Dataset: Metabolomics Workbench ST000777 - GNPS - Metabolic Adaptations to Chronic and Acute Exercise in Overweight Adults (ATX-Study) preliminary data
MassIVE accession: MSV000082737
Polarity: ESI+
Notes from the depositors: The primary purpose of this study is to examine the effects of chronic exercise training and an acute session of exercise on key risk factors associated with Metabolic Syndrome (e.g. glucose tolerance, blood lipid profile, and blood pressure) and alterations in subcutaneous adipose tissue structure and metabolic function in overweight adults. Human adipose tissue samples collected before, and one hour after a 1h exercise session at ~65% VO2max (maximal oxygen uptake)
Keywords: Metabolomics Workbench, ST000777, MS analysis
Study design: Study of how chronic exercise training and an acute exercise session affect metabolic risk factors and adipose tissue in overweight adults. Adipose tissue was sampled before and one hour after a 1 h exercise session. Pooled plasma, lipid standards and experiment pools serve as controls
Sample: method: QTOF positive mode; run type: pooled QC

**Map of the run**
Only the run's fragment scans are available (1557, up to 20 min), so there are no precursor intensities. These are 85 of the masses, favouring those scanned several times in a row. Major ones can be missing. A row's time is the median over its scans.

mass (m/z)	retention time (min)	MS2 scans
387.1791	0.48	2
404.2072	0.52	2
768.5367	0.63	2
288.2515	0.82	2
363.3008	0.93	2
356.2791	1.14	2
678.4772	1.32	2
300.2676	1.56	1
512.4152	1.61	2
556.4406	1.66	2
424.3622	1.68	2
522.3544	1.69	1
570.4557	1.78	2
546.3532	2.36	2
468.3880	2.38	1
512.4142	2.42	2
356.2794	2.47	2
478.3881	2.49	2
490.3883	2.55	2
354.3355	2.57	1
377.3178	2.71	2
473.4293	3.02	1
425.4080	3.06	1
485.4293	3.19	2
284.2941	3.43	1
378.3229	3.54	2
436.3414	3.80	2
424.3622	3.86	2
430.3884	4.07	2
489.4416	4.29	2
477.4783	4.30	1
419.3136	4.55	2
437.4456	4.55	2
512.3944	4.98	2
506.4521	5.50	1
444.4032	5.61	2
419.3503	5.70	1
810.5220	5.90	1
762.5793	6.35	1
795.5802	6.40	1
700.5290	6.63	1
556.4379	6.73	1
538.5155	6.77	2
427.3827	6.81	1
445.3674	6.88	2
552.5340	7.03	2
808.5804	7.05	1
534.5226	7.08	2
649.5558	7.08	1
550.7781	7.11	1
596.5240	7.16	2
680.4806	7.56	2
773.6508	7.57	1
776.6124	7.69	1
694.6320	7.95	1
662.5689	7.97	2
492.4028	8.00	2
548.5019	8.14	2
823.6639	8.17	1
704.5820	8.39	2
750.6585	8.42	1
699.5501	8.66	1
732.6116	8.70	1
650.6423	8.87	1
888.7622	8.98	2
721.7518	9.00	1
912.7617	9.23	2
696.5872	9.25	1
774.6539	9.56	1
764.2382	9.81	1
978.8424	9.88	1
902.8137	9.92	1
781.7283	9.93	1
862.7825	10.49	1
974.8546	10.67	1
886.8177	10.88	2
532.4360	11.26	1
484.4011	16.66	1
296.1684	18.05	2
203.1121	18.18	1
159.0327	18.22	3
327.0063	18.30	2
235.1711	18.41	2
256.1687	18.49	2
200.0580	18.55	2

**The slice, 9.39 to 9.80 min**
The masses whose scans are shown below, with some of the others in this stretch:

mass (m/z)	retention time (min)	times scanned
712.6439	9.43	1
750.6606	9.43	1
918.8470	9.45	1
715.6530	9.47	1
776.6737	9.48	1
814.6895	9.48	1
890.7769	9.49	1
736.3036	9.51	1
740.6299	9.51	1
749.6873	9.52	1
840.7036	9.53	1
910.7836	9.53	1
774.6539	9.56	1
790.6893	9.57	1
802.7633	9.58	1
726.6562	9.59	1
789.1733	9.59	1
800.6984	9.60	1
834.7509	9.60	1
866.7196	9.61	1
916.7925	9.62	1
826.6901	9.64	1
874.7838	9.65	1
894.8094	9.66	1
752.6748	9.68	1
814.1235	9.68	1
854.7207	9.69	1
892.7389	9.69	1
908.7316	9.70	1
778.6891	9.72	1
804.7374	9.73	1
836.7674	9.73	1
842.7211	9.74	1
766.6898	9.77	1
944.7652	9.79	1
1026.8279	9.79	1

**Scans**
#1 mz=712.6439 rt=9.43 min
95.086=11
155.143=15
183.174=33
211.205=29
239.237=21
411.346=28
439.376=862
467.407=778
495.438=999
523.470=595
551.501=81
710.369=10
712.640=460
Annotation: [M+NH4]+ of TG 40:0, C43H82O6 (rule-based lipid annotation).
Peak formulas, by exact mass: 467.407 C29H55O4+ | 523.470 C33H63O4+ | 551.501 C35H67O4+ | 712.640 C43H86NO6+ (precursor)

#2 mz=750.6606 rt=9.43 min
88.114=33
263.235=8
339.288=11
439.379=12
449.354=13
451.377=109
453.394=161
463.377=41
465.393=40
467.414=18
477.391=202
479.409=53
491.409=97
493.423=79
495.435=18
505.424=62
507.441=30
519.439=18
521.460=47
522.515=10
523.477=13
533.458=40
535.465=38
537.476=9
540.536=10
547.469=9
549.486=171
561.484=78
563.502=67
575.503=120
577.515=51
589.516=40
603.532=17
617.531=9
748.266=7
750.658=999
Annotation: Composition C46H88NO6+; not identified further. (p = 0.97). Class: Glycerolipids.
Peak formulas, by exact mass: 339.288 C21H39O3+ | 439.379 C27H51O4+ | 451.377 C28H51O4+ | 453.394 C28H53O4+ | 463.377 C29H51O4+ | 465.393 C29H53O4+ | 479.409 C30H55O4+ | 491.409 C31H55O4+ | 493.423 C31H57O4+ | 505.424 C32H57O4+ | 507.441 C32H59O4+ | 519.439 C33H59O4+ | 521.460 C33H61O4+ | 533.458 C34H61O4+ | 540.536 C34H70NO3+ | 549.486 C35H65O4+ | 563.502 C36H67O4+ | 575.503 C37H67O4+ | 603.532 C39H71O4+ | 750.658 C46H88NO6+ (precursor)

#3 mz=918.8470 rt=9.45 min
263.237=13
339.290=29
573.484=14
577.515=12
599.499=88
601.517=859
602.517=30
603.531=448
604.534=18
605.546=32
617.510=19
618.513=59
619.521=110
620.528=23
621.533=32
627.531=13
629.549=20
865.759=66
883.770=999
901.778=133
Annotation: Composition C58H112NO6+; not identified further. Some main peaks are unassigned, so the spectrum may be mixed.

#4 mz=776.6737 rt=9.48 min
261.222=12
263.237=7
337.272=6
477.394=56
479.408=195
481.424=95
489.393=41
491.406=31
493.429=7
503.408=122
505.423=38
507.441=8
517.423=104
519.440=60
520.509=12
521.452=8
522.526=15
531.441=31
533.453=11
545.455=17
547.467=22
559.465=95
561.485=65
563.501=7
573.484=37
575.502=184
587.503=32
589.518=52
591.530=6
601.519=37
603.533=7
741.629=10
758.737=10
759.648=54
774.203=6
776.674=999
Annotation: triacylglycerol; TG 45:3; C48H86O6; [M+NH4]+.
Peak formulas, by exact mass: 261.222 C18H29O+ | 477.394 C30H53O4+ | 479.408 C30H55O4+ | 481.424 C30H57O4+ | 489.393 C31H53O4+ | 503.408 C32H55O4+ | 505.423 C32H57O4+ | 507.441 C32H59O4+ | 517.423 C33H57O4+ | 519.440 C33H59O4+ | 520.509 C34H66NO2+ | 522.526 C34H68NO2+ | 531.441 C34H59O4+ | 545.455 C35H61O4+ | 561.485 C36H65O4+ | 575.502 C37H67O4+ | 587.503 C38H67O4+ | 589.518 C38H69O4+ | 601.519 C39H69O4+ | 759.648 C48H87O6+ (NH3 lost) | 776.674 C48H90NO6+ (precursor)

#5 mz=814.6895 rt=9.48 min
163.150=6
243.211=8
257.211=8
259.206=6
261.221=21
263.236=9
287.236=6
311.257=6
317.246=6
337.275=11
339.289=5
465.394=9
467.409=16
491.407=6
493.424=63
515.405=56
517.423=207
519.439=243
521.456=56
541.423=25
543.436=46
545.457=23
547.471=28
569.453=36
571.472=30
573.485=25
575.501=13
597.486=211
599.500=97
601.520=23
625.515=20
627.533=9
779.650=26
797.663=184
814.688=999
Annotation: [M+NH4]+ of TG 48:5, C51H88O6 (rule-based lipid annotation).
Peak formulas, by exact mass: 261.221 C18H29O+ | 337.275 C21H37O3+ | 467.409 C29H55O4+ | 493.424 C31H57O4+ | 517.423 C33H57O4+ | 519.439 C33H59O4+ | 521.456 C33H61O4+ | 541.423 C35H57O4+ | 545.457 C35H61O4+ | 547.471 C35H63O4+ | 571.472 C37H63O4+ | 573.485 C37H65O4+ | 575.501 C37H67O4+ | 597.486 C39H65O4+ | 601.520 C39H69O4+ | 797.663 C51H89O6+ (NH3 lost) | 814.688 C51H92NO6+ (precursor)

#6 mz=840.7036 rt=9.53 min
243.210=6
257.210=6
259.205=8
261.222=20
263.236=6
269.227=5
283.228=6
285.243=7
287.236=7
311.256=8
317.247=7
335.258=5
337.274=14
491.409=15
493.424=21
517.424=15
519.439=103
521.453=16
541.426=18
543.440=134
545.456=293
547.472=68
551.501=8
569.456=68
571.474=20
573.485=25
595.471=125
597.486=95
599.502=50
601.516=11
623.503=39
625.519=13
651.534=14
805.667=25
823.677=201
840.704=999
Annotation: Level 3: TG 50:6 | C53H90O6 | [M+NH4]+.
Peak formulas, by exact mass: 261.222 C18H29O+ | 337.274 C21H37O3+ | 491.409 C31H55O4+ | 493.424 C31H57O4+ | 517.424 C33H57O4+ | 519.439 C33H59O4+ | 541.426 C35H57O4+ | 543.440 C35H59O4+ | 545.456 C35H61O4+ | 547.472 C35H63O4+ | 569.456 C37H61O4+ | 571.474 C37H63O4+ | 573.485 C37H65O4+ | 595.471 C39H63O4+ | 597.486 C39H65O4+ | 599.502 C39H67O4+ | 623.503 C41H67O4+ | 625.519 C41H69O4+ | 651.534 C43H71O4+ | 805.667 C53H89O5+ (H2O + NH3 lost) | 823.677 C53H91O6+ (NH3 lost) | 840.704 C53H94NO6+ (precursor)

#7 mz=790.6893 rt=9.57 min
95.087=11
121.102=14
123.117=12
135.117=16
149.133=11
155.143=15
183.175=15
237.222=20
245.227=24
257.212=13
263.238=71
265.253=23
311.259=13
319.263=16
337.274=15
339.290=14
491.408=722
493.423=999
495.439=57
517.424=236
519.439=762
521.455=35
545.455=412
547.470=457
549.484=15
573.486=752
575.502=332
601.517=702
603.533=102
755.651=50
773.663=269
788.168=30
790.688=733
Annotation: Lipid: TG 46:3 (C49H88O6, [M+NH4]+).
Peak formulas, by exact mass: 263.238 C18H31O+ | 491.408 C31H55O4+ | 493.423 C31H57O4+ | 495.439 C31H59O4+ | 517.424 C33H57O4+ | 519.439 C33H59O4+ | 545.455 C35H61O4+ | 547.470 C35H63O4+ | 573.486 C37H65O4+ | 575.502 C37H67O4+ | 601.517 C39H69O4+ | 603.533 C39H71O4+ | 755.651 C49H87O5+ (H2O + NH3 lost) | 773.663 C49H89O6+ (NH3 lost) | 790.688 C49H92NO6+ (precursor)

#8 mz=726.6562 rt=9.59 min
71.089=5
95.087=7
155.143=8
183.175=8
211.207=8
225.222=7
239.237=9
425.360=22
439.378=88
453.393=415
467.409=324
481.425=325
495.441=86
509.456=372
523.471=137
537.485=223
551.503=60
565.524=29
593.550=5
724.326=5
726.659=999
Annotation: Level 3: TG 41:0 | C44H84O6 | [M+NH4]+.
Peak formulas, by exact mass: 439.378 C27H51O4+ | 453.393 C28H53O4+ | 467.409 C29H55O4+ | 481.425 C30H57O4+ | 495.441 C31H59O4+ | 509.456 C32H61O4+ | 523.471 C33H63O4+ | 551.503 C35H67O4+ | 726.659 C44H88NO6+ (precursor)

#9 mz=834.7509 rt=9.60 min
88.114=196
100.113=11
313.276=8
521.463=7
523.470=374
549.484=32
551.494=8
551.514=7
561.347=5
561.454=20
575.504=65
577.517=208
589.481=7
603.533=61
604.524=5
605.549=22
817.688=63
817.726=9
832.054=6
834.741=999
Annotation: Tentative composition C52H100NO6+. (p = 0.63).
Peak formulas, by exact mass: 523.470 C33H63O4+ | 575.504 C37H67O4+ | 577.517 C37H69O4+ | 603.533 C39H71O4+ | 605.549 C39H73O4+

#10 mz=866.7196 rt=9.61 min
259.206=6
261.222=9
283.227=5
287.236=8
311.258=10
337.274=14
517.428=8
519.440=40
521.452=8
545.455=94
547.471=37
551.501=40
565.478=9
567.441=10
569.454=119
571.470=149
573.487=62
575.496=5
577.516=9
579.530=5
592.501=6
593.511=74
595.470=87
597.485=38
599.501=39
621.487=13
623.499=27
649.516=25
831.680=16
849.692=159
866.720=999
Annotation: [M+NH4]+ of TG 52:7, C55H92O6 (rule-based lipid annotation). Sum composition; the individual chains are not resolved.
Peak formulas, by exact mass: 259.206 C18H27O+ | 261.222 C18H29O+ | 287.236 C20H31O+ | 311.258 C19H35O3+ | 337.274 C21H37O3+ | 519.440 C33H59O4+ | 545.455 C35H61O4+ | 547.471 C35H63O4+ | 551.501 C35H67O4+ | 567.441 C37H59O4+ | 569.454 C37H61O4+ | 571.470 C37H63O4+ | 573.487 C37H65O4+ | 593.511 C37H69O5+ | 595.470 C39H63O4+ | 599.501 C39H67O4+ | 621.487 C41H65O4+ | 649.516 C43H69O4+ | 866.720 C55H96NO6+ (precursor)

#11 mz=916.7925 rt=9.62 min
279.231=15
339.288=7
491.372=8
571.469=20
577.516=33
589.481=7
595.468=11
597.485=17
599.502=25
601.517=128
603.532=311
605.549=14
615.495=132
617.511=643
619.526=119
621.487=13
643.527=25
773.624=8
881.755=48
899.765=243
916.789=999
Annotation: Tentative: TG 54:4;O (C57H102O7, [M+NH4]+).
Peak formulas, by exact mass: 599.502 C39H67O4+ | 601.517 C39H69O4+ | 603.532 C39H71O4+ | 617.511 C39H69O5+ | 899.765 C57H103O7+ (NH3 lost) | 916.789 C57H106NO7+ (precursor)

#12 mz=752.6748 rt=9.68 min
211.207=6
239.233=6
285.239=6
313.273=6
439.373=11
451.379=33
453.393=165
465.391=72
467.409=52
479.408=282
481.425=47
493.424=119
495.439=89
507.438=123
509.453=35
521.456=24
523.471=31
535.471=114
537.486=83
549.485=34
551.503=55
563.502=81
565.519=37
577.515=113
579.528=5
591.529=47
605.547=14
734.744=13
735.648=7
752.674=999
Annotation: Level 3: TG 43:1 | C46H86O6 | [M+NH4]+.
Peak formulas, by exact mass: 451.379 C28H51O4+ | 453.393 C28H53O4+ | 467.409 C29H55O4+ | 479.408 C30H55O4+ | 481.425 C30H57O4+ | 493.424 C31H57O4+ | 495.439 C31H59O4+ | 507.438 C32H59O4+ | 521.456 C33H61O4+ | 523.471 C33H63O4+ | 535.471 C34H63O4+ | 537.486 C34H65O4+ | 551.503 C35H67O4+ | 563.502 C36H67O4+ | 565.519 C36H69O4+ | 752.674 C46H90NO6+ (precursor)

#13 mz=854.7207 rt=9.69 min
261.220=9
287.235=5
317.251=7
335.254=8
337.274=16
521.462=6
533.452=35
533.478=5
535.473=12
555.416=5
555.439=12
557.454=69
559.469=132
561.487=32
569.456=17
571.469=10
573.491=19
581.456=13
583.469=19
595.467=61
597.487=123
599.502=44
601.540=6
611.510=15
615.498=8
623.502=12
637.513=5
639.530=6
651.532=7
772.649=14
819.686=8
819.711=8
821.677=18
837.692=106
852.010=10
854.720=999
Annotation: Level 3: TG 51:6 | C54H92O6 | [M+NH4]+.
Peak formulas, by exact mass: 261.220 C18H29O+ | 337.274 C21H37O3+ | 533.478 C31H65O6+ | 535.473 C34H63O4+ | 555.439 C36H59O4+ | 557.454 C36H61O4+ | 559.469 C36H63O4+ | 561.487 C36H65O4+ | 569.456 C37H61O4+ | 571.469 C37H63O4+ | 573.491 C37H65O4+ | 581.456 C38H61O4+ | 583.469 C38H63O4+ | 597.487 C39H65O4+ | 599.502 C39H67O4+ | 601.540 C36H73O6+ | 615.498 C39H67O5+ | 623.502 C41H67O4+ | 651.532 C43H71O4+ | 772.649 C48H86NO6+ (C6H10 lost) | 819.686 C54H91O5+ (H2O + NH3 lost) | 854.720 C54H96NO6+ (precursor)

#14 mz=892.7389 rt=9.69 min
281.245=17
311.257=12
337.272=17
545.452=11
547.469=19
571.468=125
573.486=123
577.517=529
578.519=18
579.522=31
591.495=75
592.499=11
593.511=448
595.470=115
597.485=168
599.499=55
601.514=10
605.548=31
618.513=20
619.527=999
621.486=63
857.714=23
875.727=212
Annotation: C57H98NO6+; most likely C57H94O6 as [M+NH4]+. No structure assigned. (p = 0.97).
Peak formulas, by exact mass: 573.486 C37H65O4+ | 577.517 C37H69O4+ | 595.470 C39H63O4+ | 597.485 C39H65O4+ | 619.527 C39H71O5+ | 621.486 C41H65O4+

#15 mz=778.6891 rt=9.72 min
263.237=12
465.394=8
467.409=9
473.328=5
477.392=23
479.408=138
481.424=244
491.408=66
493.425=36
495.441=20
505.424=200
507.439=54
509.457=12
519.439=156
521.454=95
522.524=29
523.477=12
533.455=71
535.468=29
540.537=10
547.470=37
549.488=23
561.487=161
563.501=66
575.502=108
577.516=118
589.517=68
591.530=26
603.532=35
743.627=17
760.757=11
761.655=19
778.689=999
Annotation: Level 3: TG 45:2 | C48H88O6 | [M+NH4]+.
Peak formulas, by exact mass: 263.237 C18H31O+ | 477.392 C30H53O4+ | 479.408 C30H55O4+ | 481.424 C30H57O4+ | 491.408 C31H55O4+ | 493.425 C31H57O4+ | 495.441 C31H59O4+ | 505.424 C32H57O4+ | 507.439 C32H59O4+ | 509.457 C32H61O4+ | 519.439 C33H59O4+ | 521.454 C33H61O4+ | 522.524 C34H68NO2+ | 533.455 C34H61O4+ | 540.537 C34H70NO3+ | 547.470 C35H63O4+ | 549.488 C35H65O4+ | 561.487 C36H65O4+ | 563.501 C36H67O4+ | 575.502 C37H67O4+ | 577.516 C37H69O4+ | 589.517 C38H69O4+ | 778.689 C48H92NO6+ (precursor)

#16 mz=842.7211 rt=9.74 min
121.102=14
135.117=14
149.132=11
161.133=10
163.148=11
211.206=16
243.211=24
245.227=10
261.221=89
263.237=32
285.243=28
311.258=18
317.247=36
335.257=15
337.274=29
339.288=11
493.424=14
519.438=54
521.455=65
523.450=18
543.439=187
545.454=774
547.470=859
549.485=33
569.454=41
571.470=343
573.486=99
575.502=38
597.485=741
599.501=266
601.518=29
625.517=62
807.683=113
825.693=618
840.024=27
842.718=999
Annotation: triacylglycerol; TG 50:5; C53H92O6; [M+NH4]+.
Peak formulas, by exact mass: 261.221 C18H29O+ | 317.247 C21H33O2+ | 519.438 C33H59O4+ | 521.455 C33H61O4+ | 543.439 C35H59O4+ | 545.454 C35H61O4+ | 547.470 C35H63O4+ | 569.454 C37H61O4+ | 571.470 C37H63O4+ | 573.486 C37H65O4+ | 575.502 C37H67O4+ | 597.485 C39H65O4+ | 599.501 C39H67O4+ | 625.517 C41H69O4+ | 807.683 C53H91O5+ (H2O + NH3 lost) | 825.693 C53H93O6+ (NH3 lost) | 842.718 C53H96NO6+ (precursor)

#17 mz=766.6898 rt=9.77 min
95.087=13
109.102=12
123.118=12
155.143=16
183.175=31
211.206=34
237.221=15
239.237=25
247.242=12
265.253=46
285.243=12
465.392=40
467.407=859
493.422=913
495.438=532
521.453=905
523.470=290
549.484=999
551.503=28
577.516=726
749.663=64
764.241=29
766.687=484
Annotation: Level 3: TG 44:1 | C47H88O6 | [M+NH4]+.
Peak formulas, by exact mass: 265.253 C18H33O+ | 523.470 C33H63O4+ | 749.663 C47H89O6+ (NH3 lost) | 766.687 C47H92NO6+ (precursor)

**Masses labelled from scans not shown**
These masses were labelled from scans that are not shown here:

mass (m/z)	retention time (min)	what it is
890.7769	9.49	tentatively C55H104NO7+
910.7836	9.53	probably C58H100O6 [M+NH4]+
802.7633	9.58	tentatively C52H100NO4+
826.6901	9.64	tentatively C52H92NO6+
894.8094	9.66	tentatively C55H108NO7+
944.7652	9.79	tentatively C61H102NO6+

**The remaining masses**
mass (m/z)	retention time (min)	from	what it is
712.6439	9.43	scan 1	TG 40:0, C43H82O6 [M+NH4]+
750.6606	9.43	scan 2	C46H88NO6+
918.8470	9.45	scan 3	probably C58H112NO6+ (the spectrum may be mixed)
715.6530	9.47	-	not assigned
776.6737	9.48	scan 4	TG 45:3, C48H86O6 [M+NH4]+
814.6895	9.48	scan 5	TG 48:5, C51H88O6 [M+NH4]+
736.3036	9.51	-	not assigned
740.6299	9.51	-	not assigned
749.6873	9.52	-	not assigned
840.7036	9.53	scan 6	TG 50:6, C53H90O6 [M+NH4]+
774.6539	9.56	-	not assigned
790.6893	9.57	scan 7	TG 46:3, C49H88O6 [M+NH4]+
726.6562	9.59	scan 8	TG 41:0, C44H84O6 [M+NH4]+
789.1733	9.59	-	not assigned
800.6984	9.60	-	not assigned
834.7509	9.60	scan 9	tentatively C52H100NO6+
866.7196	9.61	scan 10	TG 52:7, C55H92O6 [M+NH4]+
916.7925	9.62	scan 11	tentatively TG 54:4;O or an isomer, C57H102O7 [M+NH4]+
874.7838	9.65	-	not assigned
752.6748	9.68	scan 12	TG 43:1, C46H86O6 [M+NH4]+
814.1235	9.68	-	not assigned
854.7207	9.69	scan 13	TG 51:6, C54H92O6 [M+NH4]+
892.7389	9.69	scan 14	probably C57H94O6 [M+NH4]+
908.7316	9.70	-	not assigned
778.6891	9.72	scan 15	TG 45:2, C48H88O6 [M+NH4]+
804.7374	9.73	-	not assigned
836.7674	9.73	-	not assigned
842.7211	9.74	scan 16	TG 50:5, C53H92O6 [M+NH4]+
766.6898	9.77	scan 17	TG 44:1, C47H88O6 [M+NH4]+
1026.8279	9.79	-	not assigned